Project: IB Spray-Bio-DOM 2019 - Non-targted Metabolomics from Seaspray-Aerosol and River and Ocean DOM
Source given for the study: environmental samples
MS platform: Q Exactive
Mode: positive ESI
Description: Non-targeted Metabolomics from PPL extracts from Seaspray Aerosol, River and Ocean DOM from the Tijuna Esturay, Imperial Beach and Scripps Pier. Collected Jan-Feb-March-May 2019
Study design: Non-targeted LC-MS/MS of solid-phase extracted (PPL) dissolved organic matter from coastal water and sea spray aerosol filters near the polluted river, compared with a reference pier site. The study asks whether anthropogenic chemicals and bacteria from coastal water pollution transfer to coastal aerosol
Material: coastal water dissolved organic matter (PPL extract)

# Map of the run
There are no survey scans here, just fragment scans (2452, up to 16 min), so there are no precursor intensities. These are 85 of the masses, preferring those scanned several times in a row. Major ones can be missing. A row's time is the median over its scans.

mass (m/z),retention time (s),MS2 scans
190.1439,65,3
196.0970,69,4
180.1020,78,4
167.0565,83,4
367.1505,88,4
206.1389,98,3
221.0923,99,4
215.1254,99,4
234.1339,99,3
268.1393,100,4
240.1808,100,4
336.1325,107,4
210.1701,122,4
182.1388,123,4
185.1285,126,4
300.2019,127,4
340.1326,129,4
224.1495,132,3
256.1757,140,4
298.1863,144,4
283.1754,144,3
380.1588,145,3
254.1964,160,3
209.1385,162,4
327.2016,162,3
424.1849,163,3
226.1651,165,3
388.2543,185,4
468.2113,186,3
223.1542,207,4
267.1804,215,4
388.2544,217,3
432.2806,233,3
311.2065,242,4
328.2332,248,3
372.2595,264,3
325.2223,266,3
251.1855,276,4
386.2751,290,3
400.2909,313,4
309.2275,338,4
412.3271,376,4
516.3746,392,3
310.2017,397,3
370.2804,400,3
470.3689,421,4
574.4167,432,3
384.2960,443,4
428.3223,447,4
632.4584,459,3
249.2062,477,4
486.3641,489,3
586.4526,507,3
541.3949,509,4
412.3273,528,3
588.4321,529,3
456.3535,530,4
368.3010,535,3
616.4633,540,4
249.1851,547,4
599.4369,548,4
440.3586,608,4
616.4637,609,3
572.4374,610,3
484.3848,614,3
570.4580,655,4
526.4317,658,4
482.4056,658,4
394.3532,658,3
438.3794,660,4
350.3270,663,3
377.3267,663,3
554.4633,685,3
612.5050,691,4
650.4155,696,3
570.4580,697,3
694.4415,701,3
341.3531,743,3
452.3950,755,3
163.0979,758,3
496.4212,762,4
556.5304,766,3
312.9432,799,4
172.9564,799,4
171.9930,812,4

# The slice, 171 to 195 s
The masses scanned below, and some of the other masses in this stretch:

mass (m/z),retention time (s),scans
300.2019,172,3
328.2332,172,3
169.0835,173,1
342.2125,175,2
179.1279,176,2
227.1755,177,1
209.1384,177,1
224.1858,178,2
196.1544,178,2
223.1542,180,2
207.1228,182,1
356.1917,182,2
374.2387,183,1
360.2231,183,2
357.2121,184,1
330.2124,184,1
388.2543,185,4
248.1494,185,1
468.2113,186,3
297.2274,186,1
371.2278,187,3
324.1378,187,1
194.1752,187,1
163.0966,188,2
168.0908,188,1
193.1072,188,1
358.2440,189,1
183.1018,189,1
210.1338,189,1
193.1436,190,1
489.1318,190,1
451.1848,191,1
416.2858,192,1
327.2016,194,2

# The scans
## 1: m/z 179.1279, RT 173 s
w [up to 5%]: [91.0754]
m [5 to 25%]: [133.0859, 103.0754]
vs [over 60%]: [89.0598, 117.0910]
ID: Ion formula C8H19O4+; adduct and structure open. Likely class: Organooxygen compounds.
Peaks:
  89.0598 C4H9O2+ (C4H10O2 lost)
  103.0754 C5H11O2+ (C3H8O2 lost)
  117.0910 C6H13O2+ (C2H6O2 lost)

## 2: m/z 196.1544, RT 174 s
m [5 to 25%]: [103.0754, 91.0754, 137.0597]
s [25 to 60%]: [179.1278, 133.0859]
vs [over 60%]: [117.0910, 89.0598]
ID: [M+NH4]+ of C8H18O4, probably 2-[2-(2-Ethoxyethoxy)ethoxy]ethanol, CCOCCOCCOCCO.
Peaks:
  89.0598 C4H9O2+
  91.0754 C4H11O2+
  103.0754 C5H11O2+ from *COCCOCC
  117.0910 C6H13O2+ from *CCOCCOCC
  179.1278 C8H19O4+ (NH3 lost)
Structure candidates for C8H18O4 [M+NH4]+, most likely first:
  2-[2-(2-Ethoxyethoxy)ethoxy]ethanol, CCOCCOCCOCCO (74%)
  something else (26%)

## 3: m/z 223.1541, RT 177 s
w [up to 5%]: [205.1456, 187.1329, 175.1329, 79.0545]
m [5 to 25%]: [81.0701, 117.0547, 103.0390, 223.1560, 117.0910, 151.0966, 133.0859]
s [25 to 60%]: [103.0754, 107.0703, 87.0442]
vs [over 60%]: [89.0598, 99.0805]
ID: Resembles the [M+H]+ spectrum of 2,2'-(Oxydimethanediyl)bis(2-ethylpropane-1,3-diol) (CCC(CO)(CO)COCC(CC)(CO)CO, m/z 251.1853); the precursor differs by -C2H4. 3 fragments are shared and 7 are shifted. Likely C10H22O5, observed as [M+H]+. The link is tentative.
Peaks:
  81.0701 C6H9+
  87.0442 C4H7O2+
  89.0598 C4H9O2+
  99.0805 C6H11O+
  103.0754 C5H11O2+
  107.0703 C4H11O3+
  117.0910 C6H13O2+
  175.1329 C9H19O3+ (CH4O2 lost)
  223.1560 precursor

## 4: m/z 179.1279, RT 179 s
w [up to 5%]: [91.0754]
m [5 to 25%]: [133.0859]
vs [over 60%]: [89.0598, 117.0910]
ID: Appears at about the same time as scan 2, and together they fit one molecule, C8H18O4, as [M+NH4]+ there and [M+H]+ here. So this ion is probably C8H19O4+.
Peaks:
  89.0598 C4H9O2+ (C4H10O2 lost)
  117.0910 C6H13O2+ (C2H6O2 lost)

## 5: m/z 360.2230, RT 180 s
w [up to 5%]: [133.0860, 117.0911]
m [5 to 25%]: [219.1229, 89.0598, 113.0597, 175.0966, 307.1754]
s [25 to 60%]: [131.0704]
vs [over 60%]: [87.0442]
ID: Ion formula C14H34NO9+; adduct and structure open. Another ion of the same compound would help confirm this.
Peaks:
  87.0442 C4H7O2+
  89.0598 C4H9O2+
  113.0597 C6H9O2+
  131.0704 C6H11O3+
  175.0966 C8H15O4+
  307.1754 C14H27O7+ (2 H2O + NH3 lost)

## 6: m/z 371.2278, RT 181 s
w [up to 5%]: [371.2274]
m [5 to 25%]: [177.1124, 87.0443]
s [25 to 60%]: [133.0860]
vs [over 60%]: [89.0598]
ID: Ion formula C16H35O9+; adduct and structure open. Likely class: Organooxygen compounds.
Peaks:
  87.0443 C4H7O2+
  89.0598 C4H9O2+
  177.1124 C8H17O4+
  371.2274 precursor

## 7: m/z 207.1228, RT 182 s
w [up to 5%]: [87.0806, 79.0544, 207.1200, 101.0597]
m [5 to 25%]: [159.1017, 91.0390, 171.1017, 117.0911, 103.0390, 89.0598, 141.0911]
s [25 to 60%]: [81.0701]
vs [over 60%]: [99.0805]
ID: Ion C9H19O5+, likely [M+H]+ of C9H18O5; structure open.
Peaks:
  79.0544 C6H7+
  81.0701 C6H9+
  87.0806 C5H11O+
  89.0598 C4H9O2+
  91.0390 C3H7O3+
  99.0805 C6H11O+
  103.0390 C4H7O3+
  117.0911 C6H13O2+ (C3H6O3 lost)
  141.0911 C8H13O2+
  159.1017 C8H15O3+ (CH4O2 lost)
  171.1017 C9H15O3+ (2 H2O lost)

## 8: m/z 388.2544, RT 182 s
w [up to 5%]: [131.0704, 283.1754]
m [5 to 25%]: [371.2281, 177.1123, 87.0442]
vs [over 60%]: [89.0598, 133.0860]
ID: [M+NH4]+ of C16H34O9; best candidate, uncertain: Octaethylene glycol, OCCOCCOCCOCCOCCOCCOCCOCCO. Likely class: Organooxygen compounds.
Peaks:
  87.0442 C4H7O2+
  89.0598 C4H9O2+
  131.0704 C6H11O3+
  177.1123 C8H17O4+
  371.2281 C16H35O9+ (NH3 lost)
Structure candidates for C16H34O9 [M+NH4]+, most likely first:
  Octaethylene glycol, OCCOCCOCCOCCOCCOCCOCCOCCO (59%)
  something else (41%)

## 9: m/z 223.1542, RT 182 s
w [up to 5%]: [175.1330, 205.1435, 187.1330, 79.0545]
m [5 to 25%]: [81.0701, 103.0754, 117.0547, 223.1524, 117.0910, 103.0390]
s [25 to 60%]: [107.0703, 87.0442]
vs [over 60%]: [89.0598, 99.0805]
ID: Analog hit: 2,2'-(Oxydimethanediyl)bis(2-ethylpropane-1,3-diol) | CCC(CO)(CO)COCC(CC)(CO)CO | [M+H]+ | delta -28.0313 | -C2H4. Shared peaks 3, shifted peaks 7. So [M+H]+ of C10H22O5. Treat the relationship as a lead only.
Peaks:
  81.0701 C6H9+
  87.0442 C4H7O2+
  89.0598 C4H9O2+
  99.0805 C6H11O+
  103.0754 C5H11O2+
  107.0703 C4H11O3+
  117.0910 C6H13O2+
  175.1330 C9H19O3+ (CH4O2 lost)
  205.1435 C10H21O4+ (H2O lost)
  223.1524 precursor

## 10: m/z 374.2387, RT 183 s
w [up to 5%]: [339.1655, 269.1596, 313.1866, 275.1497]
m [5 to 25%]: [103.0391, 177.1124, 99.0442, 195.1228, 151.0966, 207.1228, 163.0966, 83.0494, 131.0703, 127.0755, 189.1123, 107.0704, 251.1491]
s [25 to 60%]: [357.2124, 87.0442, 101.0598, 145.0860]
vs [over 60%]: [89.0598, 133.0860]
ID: Ion C15H36NO9+, likely [M+NH4]+ of C15H32O9; structure open.
Peaks:
  83.0494 C5H7O+
  87.0442 C4H7O2+
  89.0598 C4H9O2+
  99.0442 C5H7O2+
  101.0598 C5H9O2+
  103.0391 C4H7O3+
  107.0704 C4H11O3+
  127.0755 C7H11O2+
  131.0703 C6H11O3+
  145.0860 C7H13O3+
  151.0966 C6H15O4+
  163.0966 C7H15O4+
  177.1124 C8H17O4+
  189.1123 C9H17O4+
  195.1228 C8H19O5+
  357.2124 C15H33O9+ (NH3 lost)

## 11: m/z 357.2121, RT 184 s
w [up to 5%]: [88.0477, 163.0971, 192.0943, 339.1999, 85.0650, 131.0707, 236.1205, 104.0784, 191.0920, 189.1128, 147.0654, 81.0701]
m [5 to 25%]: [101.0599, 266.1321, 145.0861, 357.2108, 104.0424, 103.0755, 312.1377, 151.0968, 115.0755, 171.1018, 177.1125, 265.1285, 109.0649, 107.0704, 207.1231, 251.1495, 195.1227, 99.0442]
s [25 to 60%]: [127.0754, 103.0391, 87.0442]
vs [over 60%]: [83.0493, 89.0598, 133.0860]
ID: Comes out with scan 10, and together they fit one molecule, C15H32O9, as [M+NH4]+ there and [M+H]+ here. That would make the ion C15H33O9+.
Peaks:
  83.0493 C5H7O+
  85.0650 C5H9O+
  87.0442 C4H7O2+
  89.0598 C4H9O2+
  99.0442 C5H7O2+
  101.0599 C5H9O2+
  103.0391 C4H7O3+
  103.0755 C5H11O2+
  107.0704 C4H11O3+
  109.0649 C7H9O+
  115.0755 C6H11O2+
  127.0754 C7H11O2+
  131.0707 C6H11O3+
  145.0861 C7H13O3+
  151.0968 C6H15O4+
  163.0971 C7H15O4+
  171.1018 C9H15O3+
  177.1125 C8H17O4+
  195.1227 C8H19O5+
  207.1231 C9H19O5+
  251.1495 C11H23O6+
  357.2108 precursor

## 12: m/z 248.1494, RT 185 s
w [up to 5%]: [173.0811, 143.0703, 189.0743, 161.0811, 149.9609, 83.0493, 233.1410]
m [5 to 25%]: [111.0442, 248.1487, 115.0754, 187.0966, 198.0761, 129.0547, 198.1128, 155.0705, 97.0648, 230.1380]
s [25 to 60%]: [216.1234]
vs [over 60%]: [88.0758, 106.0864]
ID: Ion C11H22NO5+, likely [M+H]+ of C11H21NO5; structure open.
Peaks:
  88.0758 C4H10NO+
  97.0648 C6H9O+
  106.0864 C4H12NO2+
  111.0442 C6H7O2+
  115.0754 C6H11O2+
  129.0547 C6H9O3+
  143.0703 C7H11O3+
  155.0705 C8H11O3+
  161.0811 C7H13O4+ (C4H9NO lost)
  173.0811 C8H13O4+ (C3H9NO lost)
  187.0966 C9H15O4+ (C2H7NO lost)
  198.1128 C10H16NO3+
  216.1234 C10H18NO4+ (CH4O lost)
  230.1380 C11H20NO4+ (H2O lost)
  248.1487 precursor
Structure candidates for C11H21NO5 [M+H]+, most likely first:
  7-[bis(2-hydroxyethyl)amino]-7-oxoheptanoic acid, O=C(O)CCCCCC(=O)N(CCO)CCO (8%)
  O=C(O)CCCCCC(=O)OCCNCCO (in silico) (6%)
  something else (86%)

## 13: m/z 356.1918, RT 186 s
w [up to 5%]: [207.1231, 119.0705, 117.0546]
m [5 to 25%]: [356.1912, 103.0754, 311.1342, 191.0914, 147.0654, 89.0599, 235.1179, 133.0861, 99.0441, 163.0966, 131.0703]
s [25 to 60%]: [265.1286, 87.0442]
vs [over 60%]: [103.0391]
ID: Ion formula C14H30NO9+; adduct and structure open.
Peaks:
  87.0442 C4H7O2+
  89.0599 C4H9O2+
  99.0441 C5H7O2+
  103.0391 C4H7O3+
  103.0754 C5H11O2+
  119.0705 C5H11O3+
  131.0703 C6H11O3+
  147.0654 C6H11O4+
  163.0966 C7H15O4+
  191.0914 C8H15O5+
  207.1231 C9H19O5+
  235.1179 C10H19O6+
  265.1286 C11H21O7+ (C3H9NO2 lost)
  311.1342 C12H23O9+ (C2H7N lost)
  356.1912 precursor

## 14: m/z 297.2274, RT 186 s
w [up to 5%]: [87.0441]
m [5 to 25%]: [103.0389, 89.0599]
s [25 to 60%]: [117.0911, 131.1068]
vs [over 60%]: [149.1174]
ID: Ion formula C14H33O6+; adduct and structure open.
Peaks:
  89.0599 C4H9O2+
  103.0389 C4H7O3+
  117.0911 C6H13O2+
  131.1068 C7H15O2+
  149.1174 C7H17O3+

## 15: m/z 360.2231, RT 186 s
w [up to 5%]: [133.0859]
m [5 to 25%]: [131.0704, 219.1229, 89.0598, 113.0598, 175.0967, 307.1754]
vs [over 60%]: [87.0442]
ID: Ion formula C14H34NO9+; adduct and structure open. Another ion of the same compound would help confirm this.
Peaks:
  87.0442 C4H7O2+
  89.0598 C4H9O2+
  113.0598 C6H9O2+
  131.0704 C6H11O3+
  175.0967 C8H15O4+
  307.1754 C14H27O7+ (2 H2O + NH3 lost)

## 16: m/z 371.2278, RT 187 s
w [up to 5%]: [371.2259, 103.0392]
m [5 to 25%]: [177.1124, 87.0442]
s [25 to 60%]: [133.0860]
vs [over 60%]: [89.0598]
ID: Appears at about the same time as scan 8, and the two masses fit one molecule, C16H34O9, as [M+NH4]+ there and [M+H]+ here. The ion is then C16H35O9+.
Peaks:
  87.0442 C4H7O2+
  89.0598 C4H9O2+
  177.1124 C8H17O4+
  371.2259 precursor

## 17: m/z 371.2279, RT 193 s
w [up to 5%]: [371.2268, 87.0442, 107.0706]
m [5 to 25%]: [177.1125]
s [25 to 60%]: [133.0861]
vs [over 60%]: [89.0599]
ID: Appears at about the same time as scan 8, and together they fit one molecule, C16H34O9, as [M+NH4]+ there and [M+H]+ here. So this ion is probably C16H35O9+.
Peaks:
  87.0442 C4H7O2+
  89.0599 C4H9O2+
  177.1125 C8H17O4+
  371.2268 precursor

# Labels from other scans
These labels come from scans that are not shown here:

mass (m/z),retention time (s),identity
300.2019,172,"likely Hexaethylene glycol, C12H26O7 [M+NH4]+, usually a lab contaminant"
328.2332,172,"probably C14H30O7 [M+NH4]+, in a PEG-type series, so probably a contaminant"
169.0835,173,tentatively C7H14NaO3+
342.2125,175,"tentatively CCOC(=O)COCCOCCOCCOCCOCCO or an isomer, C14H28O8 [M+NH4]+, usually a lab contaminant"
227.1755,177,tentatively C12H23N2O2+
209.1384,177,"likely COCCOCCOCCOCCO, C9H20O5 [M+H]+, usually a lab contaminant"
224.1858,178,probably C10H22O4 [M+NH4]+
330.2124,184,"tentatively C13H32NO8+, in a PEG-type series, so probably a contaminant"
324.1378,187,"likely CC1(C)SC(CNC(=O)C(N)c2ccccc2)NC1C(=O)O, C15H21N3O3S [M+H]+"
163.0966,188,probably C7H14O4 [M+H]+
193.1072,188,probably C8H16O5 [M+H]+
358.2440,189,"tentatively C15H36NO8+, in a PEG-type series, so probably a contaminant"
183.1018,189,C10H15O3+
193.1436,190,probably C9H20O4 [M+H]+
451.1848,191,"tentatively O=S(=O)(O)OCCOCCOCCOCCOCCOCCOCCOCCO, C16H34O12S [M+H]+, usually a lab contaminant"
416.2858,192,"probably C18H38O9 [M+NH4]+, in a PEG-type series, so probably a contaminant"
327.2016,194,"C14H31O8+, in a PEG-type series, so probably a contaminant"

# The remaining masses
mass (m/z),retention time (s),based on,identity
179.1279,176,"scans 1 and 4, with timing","probably [M+H]+ of the molecule that gives 196.1544 (likely 2-[2-(2-Ethoxyethoxy)ethoxy]ethanol), usually a lab contaminant"
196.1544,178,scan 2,"likely 2-[2-(2-Ethoxyethoxy)ethoxy]ethanol, C8H18O4 [M+NH4]+, usually a lab contaminant"
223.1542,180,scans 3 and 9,"probably C10H22O5 [M+H]+, in a PEG-type series, so probably a contaminant"
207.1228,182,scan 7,probably C9H18O5 [M+H]+
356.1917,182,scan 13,C14H30NO9+
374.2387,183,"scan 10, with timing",probably [M+NH4]+ of the molecule that gives 357.2121 (C15H32O9)
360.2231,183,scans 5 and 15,probably C14H34NO9+
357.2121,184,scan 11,probably C15H32O9 [M+H]+
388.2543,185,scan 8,"tentatively Octaethylene glycol, C16H34O9 [M+NH4]+, usually a lab contaminant"
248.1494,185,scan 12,probably C11H21NO5 [M+H]+
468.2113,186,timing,"probably [M+NH4]+ of the molecule that gives 451.1848 (tentatively O=S(=O)(O)OCCOCCOCCOCCOCCOCCOCCOCCO), usually a lab contaminant"
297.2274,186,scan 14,C14H33O6+
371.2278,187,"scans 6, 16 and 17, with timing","probably [M+H]+ of the molecule that gives 388.2543 (tentatively Octaethylene glycol), usually a lab contaminant"
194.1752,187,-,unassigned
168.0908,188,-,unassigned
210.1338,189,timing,probably [M+NH4]+ of the molecule that gives 193.1072 (C8H16O5)
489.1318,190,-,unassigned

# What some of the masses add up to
- At 178 s, 2 masses probably come from one molecule, likely 2-[2-(2-Ethoxyethoxy)ethoxy]ethanol (C8H18O4), usually a lab contaminant: 196.1544 [M+NH4]+ and 179.1279 [M+H]+.
- At 184 s, 2 masses probably come from one molecule, C15H32O9: 357.2121 [M+H]+ and 374.2387 [M+NH4]+.
- At 185 s, 2 masses probably come from one molecule, tentatively Octaethylene glycol (C16H34O9), usually a lab contaminant: 388.2543 [M+NH4]+ and 371.2278 [M+H]+.
- At 188 s, 2 masses probably come from one molecule, C8H16O5: 193.1072 [M+H]+ and 210.1338 [M+NH4]+.
- At 191 s, 2 masses probably come from one molecule, tentatively O=S(=O)(O)OCCOCCOCCOCCOCCOCCOCCOCCO (C16H34O12S), usually a lab contaminant: 451.1848 [M+H]+ and 468.2113 [M+NH4]+.